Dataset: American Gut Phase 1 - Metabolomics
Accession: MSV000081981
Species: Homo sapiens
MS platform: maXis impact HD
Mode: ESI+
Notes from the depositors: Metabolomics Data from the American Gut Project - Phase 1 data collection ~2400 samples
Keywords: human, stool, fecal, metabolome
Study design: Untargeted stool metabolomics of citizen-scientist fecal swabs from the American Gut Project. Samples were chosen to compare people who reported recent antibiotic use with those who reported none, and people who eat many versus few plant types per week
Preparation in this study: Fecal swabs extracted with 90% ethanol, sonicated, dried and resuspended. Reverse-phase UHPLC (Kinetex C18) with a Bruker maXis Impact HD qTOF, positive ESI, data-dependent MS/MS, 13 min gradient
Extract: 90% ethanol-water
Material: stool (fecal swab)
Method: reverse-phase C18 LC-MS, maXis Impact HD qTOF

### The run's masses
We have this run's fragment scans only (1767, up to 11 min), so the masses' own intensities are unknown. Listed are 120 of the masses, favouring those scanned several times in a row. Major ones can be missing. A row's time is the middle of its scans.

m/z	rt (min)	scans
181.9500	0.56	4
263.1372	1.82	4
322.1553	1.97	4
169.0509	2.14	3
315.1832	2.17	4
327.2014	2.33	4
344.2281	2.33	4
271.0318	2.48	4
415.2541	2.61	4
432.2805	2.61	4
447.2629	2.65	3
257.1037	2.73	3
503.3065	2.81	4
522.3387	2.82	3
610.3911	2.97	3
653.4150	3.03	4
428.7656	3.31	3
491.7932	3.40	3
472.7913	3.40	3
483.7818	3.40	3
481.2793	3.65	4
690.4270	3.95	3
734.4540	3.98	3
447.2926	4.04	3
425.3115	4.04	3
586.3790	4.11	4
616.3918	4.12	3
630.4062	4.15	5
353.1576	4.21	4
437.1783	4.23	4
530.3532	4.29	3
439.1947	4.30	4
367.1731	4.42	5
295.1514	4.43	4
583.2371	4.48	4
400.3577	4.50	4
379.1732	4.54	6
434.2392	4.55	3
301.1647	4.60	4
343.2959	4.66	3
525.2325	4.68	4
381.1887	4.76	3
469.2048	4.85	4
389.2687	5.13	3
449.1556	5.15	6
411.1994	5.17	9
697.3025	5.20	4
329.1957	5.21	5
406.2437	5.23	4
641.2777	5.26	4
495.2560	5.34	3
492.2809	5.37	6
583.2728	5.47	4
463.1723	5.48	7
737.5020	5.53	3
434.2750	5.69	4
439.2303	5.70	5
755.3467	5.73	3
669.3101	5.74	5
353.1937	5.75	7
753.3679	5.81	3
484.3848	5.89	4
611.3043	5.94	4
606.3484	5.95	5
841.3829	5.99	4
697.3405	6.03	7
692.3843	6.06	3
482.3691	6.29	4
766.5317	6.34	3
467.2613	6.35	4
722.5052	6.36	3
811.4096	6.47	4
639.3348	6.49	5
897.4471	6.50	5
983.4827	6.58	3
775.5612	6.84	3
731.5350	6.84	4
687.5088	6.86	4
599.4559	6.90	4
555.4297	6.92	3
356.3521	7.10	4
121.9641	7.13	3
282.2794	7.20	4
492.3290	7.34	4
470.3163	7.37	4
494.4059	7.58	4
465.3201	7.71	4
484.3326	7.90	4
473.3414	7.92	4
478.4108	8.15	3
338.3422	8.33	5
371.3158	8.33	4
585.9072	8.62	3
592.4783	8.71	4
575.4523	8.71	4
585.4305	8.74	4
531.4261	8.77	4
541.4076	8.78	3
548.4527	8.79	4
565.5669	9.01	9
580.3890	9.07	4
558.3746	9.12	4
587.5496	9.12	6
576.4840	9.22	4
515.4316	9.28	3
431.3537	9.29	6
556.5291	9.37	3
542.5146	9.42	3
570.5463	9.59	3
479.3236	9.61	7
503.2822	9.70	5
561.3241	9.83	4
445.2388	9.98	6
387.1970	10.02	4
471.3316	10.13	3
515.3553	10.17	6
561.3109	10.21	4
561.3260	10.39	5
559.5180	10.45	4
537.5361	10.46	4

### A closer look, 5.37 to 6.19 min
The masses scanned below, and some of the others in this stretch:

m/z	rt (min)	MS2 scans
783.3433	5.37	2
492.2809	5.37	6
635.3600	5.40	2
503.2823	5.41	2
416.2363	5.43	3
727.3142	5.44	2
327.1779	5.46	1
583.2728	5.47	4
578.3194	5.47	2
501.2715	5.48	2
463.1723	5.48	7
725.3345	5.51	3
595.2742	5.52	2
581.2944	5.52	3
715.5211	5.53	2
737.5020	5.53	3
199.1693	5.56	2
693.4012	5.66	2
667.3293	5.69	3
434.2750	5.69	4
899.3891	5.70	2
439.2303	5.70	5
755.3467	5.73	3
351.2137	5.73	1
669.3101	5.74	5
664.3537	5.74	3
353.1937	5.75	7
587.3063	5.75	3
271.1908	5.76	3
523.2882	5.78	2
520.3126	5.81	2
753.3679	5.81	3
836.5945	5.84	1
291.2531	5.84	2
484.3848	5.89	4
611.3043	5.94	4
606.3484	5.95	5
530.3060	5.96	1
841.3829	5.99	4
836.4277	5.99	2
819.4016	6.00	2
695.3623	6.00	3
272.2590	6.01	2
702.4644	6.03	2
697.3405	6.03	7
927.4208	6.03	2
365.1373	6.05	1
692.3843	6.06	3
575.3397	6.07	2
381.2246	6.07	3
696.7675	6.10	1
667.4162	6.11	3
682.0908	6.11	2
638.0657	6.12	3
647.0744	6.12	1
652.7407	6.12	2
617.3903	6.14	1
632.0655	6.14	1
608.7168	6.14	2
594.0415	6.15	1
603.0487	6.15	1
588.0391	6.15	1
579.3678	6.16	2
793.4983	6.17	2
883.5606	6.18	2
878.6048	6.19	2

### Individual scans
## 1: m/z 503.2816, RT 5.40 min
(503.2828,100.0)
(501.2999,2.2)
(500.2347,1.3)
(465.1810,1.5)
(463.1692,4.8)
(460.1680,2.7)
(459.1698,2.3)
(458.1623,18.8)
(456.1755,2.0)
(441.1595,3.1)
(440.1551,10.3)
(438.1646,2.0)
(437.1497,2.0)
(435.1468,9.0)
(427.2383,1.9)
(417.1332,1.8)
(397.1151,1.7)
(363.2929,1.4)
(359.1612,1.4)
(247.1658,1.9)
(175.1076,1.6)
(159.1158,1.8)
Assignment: Fragments with one fitting formula: 159.1158 C12H15+.

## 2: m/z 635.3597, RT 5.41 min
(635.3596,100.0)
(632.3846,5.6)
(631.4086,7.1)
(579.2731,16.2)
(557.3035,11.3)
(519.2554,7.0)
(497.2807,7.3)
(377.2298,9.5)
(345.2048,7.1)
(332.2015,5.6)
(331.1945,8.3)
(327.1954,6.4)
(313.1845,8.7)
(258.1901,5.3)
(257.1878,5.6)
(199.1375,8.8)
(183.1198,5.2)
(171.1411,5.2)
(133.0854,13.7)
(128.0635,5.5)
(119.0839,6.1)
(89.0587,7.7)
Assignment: Fragments with one fitting formula: 89.0587 C4H9O2+. Commonly read as 89.0587 (polyethylene glycol unit), though other structures fit.

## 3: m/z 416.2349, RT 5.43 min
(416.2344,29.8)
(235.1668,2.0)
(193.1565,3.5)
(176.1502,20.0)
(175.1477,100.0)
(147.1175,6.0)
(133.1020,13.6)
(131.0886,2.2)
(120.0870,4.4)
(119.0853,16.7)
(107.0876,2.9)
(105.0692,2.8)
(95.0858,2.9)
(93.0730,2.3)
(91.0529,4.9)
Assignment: [M+H]+ of C23H33N3O2S; best candidate, uncertain: Cc1cc(C(C)(C)C)cc(C)c1CN1CCN(c2ccc(S(N)(=O)=O)cc2)CC1. (p = 0.53).
Structure candidates for C23H33N3O2S [M+H]+, most likely first: Cc1cc(C(C)(C)C)cc(C)c1CN1CCN(c2ccc(S(N)(=O)=O)cc2)CC1: 0.53; other: 0.47
Peak assignments: m/z 119.0853 C9H11+; m/z 147.1175 C11H15+; m/z 175.1477 C13H19+; m/z 416.2344 C23H34N3O2S+ (precursor)

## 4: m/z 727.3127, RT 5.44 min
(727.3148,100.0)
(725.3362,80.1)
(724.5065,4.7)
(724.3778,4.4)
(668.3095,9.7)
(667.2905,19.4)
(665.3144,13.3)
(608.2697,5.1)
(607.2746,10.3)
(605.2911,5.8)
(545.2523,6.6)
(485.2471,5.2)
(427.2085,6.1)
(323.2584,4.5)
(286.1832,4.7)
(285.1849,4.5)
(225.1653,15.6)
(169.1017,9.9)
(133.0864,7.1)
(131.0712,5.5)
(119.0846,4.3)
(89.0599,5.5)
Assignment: Best ion formula, uncertain: C33H52NaO16+. A better scan would help confirm this.

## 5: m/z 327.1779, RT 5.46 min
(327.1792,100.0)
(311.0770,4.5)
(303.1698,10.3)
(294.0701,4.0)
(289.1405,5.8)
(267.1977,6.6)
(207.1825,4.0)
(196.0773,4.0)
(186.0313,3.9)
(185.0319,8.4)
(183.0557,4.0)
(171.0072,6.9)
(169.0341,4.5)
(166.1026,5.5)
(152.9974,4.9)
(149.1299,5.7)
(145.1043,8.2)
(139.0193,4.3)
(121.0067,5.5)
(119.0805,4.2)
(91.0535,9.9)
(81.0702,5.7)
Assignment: Fragments with one fitting formula: 119.0805 C4H11N2O2+, 91.0535 C7H7+, 81.0702 C6H9+. Commonly read as 91.0535 (benzyl or tropylium), though other structures fit.

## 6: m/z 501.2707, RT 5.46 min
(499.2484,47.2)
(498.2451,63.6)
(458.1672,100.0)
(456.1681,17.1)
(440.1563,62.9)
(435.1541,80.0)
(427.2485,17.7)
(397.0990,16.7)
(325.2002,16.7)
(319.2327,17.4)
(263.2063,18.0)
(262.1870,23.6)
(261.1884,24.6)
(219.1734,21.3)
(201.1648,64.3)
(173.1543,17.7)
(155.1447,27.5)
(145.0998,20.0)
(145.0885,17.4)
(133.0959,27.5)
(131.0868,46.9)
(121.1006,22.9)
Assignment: Best ion formula, uncertain: C25H41O10+. A better scan would help confirm this. Much of the strong signal is not assigned to this ion.

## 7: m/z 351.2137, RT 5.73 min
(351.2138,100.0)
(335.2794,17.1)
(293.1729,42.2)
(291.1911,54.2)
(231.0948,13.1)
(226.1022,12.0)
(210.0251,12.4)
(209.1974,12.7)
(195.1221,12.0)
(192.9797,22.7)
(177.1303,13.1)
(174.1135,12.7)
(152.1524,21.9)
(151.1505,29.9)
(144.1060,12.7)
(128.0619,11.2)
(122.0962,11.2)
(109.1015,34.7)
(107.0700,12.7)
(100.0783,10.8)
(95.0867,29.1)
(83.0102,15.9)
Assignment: Precursor loses C2H4O2 to 291.1911. Fragments with one fitting formula: 122.0962 C8H12N+, 109.1015 C8H13+, 107.0700 C4H11O3+.

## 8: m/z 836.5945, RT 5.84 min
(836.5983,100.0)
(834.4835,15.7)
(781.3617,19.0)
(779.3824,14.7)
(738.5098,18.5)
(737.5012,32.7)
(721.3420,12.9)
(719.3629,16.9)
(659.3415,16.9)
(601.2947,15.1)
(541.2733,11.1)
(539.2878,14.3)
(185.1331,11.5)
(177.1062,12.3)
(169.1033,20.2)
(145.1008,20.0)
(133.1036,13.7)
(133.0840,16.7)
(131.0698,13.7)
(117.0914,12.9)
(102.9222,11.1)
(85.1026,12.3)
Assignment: Fragments with one fitting formula: 145.1008 C11H13+, 117.0914 C6H13O2+.

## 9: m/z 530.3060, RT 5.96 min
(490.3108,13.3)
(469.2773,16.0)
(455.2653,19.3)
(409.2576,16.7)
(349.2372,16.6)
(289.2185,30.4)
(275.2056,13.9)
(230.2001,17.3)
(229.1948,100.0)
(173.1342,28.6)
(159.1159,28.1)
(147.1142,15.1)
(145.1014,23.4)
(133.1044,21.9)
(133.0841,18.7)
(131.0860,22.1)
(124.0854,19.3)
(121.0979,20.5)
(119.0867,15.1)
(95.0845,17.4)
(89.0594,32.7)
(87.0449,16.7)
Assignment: Fragments with one fitting formula: 159.1159 C12H15+, 145.1014 C11H13+, 131.0860 C10H11+, 95.0845 C7H11+, 89.0594 C4H9O2+, 87.0449 C4H7O2+. Commonly read as 89.0594 (polyethylene glycol unit), though other structures fit.

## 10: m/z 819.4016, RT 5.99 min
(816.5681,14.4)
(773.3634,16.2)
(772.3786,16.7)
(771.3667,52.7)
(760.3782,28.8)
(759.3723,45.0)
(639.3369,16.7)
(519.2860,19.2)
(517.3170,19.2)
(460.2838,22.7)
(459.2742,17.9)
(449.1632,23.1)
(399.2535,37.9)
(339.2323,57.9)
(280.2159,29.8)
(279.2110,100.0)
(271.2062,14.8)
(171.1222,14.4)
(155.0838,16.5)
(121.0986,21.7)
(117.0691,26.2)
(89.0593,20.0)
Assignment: Best ion formula, uncertain: C39H63O18+. A better scan would help confirm this. (p = 0.76).
Peak assignments: m/z 89.0593 C4H9O2+; m/z 117.0691 C9H9+; m/z 271.2062 C19H27O+; m/z 279.2110 C21H27+; m/z 339.2323 C23H31O2+; m/z 399.2535 C25H35O4+; m/z 449.1632 C19H29O12+; m/z 459.2742 C27H39O6+; m/z 460.2838 C27H40O6+•; m/z 517.3170 C30H45O7+; m/z 639.3369 C33H51O12+

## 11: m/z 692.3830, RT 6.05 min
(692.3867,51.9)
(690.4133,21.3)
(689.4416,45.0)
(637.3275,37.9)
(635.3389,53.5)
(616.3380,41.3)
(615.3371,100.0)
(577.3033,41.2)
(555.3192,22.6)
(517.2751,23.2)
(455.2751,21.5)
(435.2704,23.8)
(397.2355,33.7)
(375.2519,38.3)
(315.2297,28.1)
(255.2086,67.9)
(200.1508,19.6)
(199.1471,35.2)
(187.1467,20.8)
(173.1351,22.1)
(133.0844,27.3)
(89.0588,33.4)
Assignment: Best ion formula, uncertain: C33H58NO14+. A better scan would help confirm this. (p = 0.79).
Peak assignments: m/z 89.0588 C4H9O2+; m/z 187.1467 C14H19+; m/z 199.1471 C15H19+; m/z 315.2297 C21H31O2+; m/z 375.2519 C23H35O4+; m/z 555.3192 C32H45NO7+•; m/z 615.3371 C31H51O12+ loss of C2H7NO2; m/z 637.3275 C29H51NO14+•; m/z 692.3867 C33H58NO14+ (precursor)

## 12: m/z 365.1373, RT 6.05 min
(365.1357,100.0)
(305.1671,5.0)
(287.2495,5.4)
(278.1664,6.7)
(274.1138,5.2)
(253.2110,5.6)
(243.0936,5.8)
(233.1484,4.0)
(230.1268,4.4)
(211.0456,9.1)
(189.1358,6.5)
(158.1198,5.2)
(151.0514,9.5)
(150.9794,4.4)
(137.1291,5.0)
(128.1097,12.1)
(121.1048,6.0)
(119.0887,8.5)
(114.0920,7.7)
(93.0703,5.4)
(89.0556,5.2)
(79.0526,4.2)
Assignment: Best ion formula, uncertain: C20H22NaO5+. A better scan would help confirm this.

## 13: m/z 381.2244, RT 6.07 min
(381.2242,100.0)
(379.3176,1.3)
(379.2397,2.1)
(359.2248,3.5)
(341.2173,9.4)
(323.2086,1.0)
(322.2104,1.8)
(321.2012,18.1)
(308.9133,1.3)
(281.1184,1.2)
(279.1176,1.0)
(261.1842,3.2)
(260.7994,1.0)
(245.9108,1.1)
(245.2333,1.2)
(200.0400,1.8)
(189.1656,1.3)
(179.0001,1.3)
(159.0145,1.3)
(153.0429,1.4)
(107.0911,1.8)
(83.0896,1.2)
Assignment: Best ion formula, uncertain: C19H34NaO6+. A better scan would help confirm this. (p = 0.80).
Peak assignments: m/z 261.1842 C17H25O2+; m/z 321.2012 C17H30NaO4+ loss of C2H4O2; m/z 381.2242 C19H34NaO6+ (precursor)

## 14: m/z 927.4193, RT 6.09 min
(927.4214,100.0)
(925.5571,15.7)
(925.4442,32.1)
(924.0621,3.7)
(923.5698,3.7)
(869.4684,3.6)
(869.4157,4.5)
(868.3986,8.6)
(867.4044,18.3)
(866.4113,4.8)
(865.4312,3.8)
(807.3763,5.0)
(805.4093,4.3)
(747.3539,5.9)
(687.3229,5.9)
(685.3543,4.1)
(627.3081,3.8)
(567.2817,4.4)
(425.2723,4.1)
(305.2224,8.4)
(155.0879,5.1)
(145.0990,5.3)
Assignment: Best ion formula, uncertain: C43H68NaO20+. A better scan would help confirm this.

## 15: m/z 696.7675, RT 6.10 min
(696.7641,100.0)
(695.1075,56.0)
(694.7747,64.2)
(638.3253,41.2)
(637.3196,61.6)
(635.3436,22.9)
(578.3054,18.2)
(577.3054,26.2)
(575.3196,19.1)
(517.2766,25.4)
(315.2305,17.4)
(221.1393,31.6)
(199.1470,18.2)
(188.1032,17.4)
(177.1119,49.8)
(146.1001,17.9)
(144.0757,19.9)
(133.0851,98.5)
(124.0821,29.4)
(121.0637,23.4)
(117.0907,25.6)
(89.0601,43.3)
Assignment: Fragments with one fitting formula: 144.0757 C5H10N3O2+, 89.0601 C4H9O2+. Commonly read as 89.0601 (polyethylene glycol unit), though other structures fit.

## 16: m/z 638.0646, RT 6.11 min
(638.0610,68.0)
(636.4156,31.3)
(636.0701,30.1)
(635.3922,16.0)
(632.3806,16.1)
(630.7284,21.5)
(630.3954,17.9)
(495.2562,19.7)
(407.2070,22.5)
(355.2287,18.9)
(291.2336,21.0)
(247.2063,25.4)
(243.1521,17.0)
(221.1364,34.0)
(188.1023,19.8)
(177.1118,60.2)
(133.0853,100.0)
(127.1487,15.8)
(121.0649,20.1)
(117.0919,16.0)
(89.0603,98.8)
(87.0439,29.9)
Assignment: Fragments with one fitting formula: 127.1487 C9H19+, 121.0649 C8H9O+, 89.0603 C4H9O2+, 87.0439 C4H7O2+. Commonly read as 89.0603 (polyethylene glycol unit), though other structures fit.

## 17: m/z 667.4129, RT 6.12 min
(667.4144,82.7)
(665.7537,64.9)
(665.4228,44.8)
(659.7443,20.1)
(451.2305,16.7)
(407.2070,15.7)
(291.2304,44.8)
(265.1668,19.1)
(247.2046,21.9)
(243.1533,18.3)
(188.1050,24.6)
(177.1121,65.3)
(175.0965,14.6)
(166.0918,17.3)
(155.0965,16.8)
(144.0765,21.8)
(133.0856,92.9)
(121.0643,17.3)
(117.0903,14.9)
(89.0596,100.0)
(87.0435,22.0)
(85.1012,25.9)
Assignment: Fragments with one fitting formula: 89.0596 C4H9O2+, 87.0435 C4H7O2+, 85.1012 C6H13+. Commonly read as 89.0596 (polyethylene glycol unit), though other structures fit.

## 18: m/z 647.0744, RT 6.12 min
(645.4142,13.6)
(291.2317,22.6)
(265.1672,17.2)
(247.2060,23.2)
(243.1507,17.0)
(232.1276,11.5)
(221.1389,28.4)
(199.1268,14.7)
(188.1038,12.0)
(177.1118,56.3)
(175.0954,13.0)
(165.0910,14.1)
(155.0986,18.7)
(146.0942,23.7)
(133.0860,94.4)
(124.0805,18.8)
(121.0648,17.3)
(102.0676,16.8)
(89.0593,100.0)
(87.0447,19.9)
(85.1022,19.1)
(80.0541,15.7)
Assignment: Fragments with one fitting formula: 121.0648 C8H9O+, 89.0593 C4H9O2+, 87.0447 C4H7O2+. Commonly read as 89.0593 (polyethylene glycol unit), though other structures fit.

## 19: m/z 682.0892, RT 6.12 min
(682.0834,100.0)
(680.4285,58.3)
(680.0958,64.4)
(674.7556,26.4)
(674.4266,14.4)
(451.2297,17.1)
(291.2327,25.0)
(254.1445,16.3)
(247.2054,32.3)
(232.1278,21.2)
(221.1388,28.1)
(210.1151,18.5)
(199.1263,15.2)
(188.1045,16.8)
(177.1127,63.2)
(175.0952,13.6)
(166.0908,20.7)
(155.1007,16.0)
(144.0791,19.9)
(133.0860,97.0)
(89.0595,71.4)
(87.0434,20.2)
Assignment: Fragments with one fitting formula: 89.0595 C4H9O2+, 87.0434 C4H7O2+. Commonly read as 89.0595 (polyethylene glycol unit), though other structures fit.

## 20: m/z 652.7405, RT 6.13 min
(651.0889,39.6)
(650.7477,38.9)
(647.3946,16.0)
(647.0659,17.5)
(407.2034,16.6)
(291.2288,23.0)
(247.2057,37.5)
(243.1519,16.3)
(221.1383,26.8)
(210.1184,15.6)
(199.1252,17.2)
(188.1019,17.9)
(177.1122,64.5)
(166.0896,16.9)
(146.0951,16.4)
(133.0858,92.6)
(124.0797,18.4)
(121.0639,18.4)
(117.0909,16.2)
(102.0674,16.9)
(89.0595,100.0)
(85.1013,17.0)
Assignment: Fragments with one fitting formula: 89.0595 C4H9O2+, 85.1013 C6H13+. Commonly read as 89.0595 (polyethylene glycol unit), though other structures fit.

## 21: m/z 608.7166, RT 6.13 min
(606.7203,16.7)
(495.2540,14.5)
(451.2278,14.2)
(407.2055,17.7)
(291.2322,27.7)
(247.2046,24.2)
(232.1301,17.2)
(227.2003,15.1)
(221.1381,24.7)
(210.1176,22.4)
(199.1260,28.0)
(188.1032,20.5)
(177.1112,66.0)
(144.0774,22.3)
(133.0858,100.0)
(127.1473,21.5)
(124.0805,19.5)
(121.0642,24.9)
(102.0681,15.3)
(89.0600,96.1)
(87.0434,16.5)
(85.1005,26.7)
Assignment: Fragments with one fitting formula: 127.1473 C9H19+, 89.0600 C4H9O2+, 87.0434 C4H7O2+, 85.1005 C6H13+. Commonly read as 89.0600 (polyethylene glycol unit), though other structures fit.

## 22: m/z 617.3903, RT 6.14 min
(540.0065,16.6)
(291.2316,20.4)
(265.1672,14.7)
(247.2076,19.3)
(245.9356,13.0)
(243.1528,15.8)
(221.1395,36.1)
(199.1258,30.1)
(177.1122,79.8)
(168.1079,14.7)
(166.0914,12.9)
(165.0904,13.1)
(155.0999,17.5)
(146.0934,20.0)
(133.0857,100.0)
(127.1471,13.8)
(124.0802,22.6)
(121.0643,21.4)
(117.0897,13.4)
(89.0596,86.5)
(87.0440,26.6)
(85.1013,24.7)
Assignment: Fragments with one fitting formula: 127.1471 C9H19+, 89.0596 C4H9O2+, 87.0440 C4H7O2+, 85.1013 C6H13+. Commonly read as 89.0596 (polyethylene glycol unit), though other structures fit.

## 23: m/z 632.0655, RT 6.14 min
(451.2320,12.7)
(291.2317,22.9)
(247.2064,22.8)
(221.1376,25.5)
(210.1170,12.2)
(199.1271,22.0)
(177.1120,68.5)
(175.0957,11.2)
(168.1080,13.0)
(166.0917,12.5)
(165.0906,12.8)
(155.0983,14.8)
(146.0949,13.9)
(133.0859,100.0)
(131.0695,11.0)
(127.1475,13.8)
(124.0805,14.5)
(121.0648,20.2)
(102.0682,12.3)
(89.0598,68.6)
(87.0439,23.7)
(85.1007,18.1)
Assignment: Fragments with one fitting formula: 127.1475 C9H19+, 121.0648 C8H9O+, 89.0598 C4H9O2+, 87.0439 C4H7O2+, 85.1007 C6H13+. Commonly read as 89.0598 (polyethylene glycol unit), though other structures fit.

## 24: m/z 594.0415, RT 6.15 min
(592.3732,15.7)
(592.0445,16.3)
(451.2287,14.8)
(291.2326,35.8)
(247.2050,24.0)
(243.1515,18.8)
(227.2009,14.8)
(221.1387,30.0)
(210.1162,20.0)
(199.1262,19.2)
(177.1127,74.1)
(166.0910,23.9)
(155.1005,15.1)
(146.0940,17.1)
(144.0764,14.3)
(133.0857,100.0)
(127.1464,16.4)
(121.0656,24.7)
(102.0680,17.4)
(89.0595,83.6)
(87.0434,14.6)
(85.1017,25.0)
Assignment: Fragments with one fitting formula: 89.0595 C4H9O2+, 87.0434 C4H7O2+, 85.1017 C6H13+. Commonly read as 89.0595 (polyethylene glycol unit), though other structures fit.

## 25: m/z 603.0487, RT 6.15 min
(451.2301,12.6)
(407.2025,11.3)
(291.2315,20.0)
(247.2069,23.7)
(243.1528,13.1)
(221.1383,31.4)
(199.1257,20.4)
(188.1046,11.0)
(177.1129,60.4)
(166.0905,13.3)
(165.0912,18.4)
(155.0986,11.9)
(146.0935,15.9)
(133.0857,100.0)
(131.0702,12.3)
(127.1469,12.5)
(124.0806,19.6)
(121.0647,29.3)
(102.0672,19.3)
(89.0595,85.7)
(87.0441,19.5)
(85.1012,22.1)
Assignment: Fragments with one fitting formula: 131.0702 C6H11O3+, 127.1469 C9H19+, 89.0595 C4H9O2+, 87.0441 C4H7O2+, 85.1012 C6H13+. Commonly read as 89.0595 (polyethylene glycol unit), though other structures fit.

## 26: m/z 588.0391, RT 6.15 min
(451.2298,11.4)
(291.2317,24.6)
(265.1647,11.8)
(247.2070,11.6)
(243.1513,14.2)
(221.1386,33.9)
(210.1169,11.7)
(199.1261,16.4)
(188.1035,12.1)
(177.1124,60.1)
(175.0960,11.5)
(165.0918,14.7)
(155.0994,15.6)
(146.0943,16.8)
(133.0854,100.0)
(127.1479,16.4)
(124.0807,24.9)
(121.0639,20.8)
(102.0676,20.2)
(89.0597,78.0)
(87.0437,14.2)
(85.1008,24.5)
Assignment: Fragments with one fitting formula: 127.1479 C9H19+, 89.0597 C4H9O2+, 87.0437 C4H7O2+, 85.1008 C6H13+. Commonly read as 89.0597 (polyethylene glycol unit), though other structures fit.

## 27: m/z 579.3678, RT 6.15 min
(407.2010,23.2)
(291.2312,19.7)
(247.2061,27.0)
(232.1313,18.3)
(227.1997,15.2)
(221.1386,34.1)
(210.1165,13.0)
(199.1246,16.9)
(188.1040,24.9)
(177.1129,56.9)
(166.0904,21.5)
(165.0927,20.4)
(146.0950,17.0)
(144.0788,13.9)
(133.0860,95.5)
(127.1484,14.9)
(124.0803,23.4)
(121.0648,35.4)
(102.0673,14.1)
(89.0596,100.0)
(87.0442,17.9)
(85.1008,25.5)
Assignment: Fragments with one fitting formula: 127.1484 C9H19+, 121.0648 C8H9O+, 89.0596 C4H9O2+, 87.0442 C4H7O2+, 85.1008 C6H13+. Commonly read as 89.0596 (polyethylene glycol unit), though other structures fit.

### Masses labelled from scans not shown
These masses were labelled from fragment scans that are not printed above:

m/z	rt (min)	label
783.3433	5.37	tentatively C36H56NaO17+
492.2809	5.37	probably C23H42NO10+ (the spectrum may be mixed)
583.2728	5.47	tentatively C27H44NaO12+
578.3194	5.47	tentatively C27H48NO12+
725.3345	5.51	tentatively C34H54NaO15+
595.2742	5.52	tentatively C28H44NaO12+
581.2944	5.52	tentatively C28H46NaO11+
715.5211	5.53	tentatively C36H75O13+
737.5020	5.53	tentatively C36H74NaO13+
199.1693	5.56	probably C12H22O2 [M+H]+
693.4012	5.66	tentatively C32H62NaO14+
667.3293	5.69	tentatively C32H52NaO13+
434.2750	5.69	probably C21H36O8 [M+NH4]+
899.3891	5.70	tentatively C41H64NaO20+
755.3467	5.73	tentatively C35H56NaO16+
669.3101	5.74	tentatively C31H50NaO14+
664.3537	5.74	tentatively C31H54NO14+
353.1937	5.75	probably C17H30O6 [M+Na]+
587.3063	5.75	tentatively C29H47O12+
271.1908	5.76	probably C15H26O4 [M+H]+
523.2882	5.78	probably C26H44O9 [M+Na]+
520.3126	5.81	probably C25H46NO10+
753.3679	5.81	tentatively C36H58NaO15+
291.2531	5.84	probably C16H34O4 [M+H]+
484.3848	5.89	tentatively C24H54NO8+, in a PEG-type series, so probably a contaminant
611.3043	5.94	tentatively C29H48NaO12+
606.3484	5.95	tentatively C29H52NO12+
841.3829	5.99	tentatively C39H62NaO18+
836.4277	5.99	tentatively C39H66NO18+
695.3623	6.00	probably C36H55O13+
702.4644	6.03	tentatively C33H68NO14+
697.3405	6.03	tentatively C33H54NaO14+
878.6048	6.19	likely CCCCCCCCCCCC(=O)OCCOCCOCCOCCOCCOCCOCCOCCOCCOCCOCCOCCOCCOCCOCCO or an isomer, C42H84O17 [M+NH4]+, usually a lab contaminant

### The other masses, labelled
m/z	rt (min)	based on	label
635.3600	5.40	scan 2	unknown
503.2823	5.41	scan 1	unknown
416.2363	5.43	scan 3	tentatively Cc1cc(C(C)(C)C)cc(C)c1CN1CCN(c2ccc(S(N)(=O)=O)cc2)CC1, C23H33N3O2S [M+H]+
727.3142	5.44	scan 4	tentatively C33H52NaO16+
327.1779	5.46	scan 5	unknown
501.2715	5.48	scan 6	tentatively C25H41O10+ (the spectrum may be mixed)
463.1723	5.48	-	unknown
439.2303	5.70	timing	probably [M+Na]+ of the molecule that gives 434.2750 (C21H36O8)
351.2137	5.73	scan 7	unknown
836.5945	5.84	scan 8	unknown
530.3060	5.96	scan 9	unknown
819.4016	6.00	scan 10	tentatively C39H63O18+
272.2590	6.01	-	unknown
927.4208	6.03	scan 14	tentatively C43H68NaO20+
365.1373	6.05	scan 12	tentatively C20H22NaO5+
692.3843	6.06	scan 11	tentatively C33H58NO14+
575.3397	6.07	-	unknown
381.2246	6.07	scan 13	tentatively C19H34NaO6+
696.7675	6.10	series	likely an ethoxylated polymer, in a series 44.026 Da apart in neutral mass
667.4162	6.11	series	likely an ethoxylated polymer, in a series 44.026 Da apart in neutral mass
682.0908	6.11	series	likely an ethoxylated polymer, in a series 44.026 Da apart in neutral mass
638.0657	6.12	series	likely an ethoxylated polymer, in a series 44.026 Da apart in neutral mass
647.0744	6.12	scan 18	unknown
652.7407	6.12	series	likely an ethoxylated polymer, in a series 44.026 Da apart in neutral mass
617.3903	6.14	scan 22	unknown
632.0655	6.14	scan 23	unknown
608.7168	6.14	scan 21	unknown
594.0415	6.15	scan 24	unknown
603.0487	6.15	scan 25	unknown
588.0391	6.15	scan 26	unknown
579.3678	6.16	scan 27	unknown
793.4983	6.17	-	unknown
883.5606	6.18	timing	probably [M+Na]+ of the molecule that gives 878.6048 (C42H84O17), usually a lab contaminant

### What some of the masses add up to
- At 5.69 min, 2 masses probably come from one molecule, C21H36O8: 434.2750 [M+NH4]+ and 439.2303 [M+Na]+.
- At 6.19 min, 2 masses probably come from one molecule, likely CCCCCCCCCCCC(=O)OCCOCCOCCOCCOCCOCCOCCOCCOCCOCCOCCOCCOCCOCCOCCO or an isomer (C42H84O17), usually a lab contaminant: 878.6048 [M+NH4]+ and 883.5606 [M+Na]+.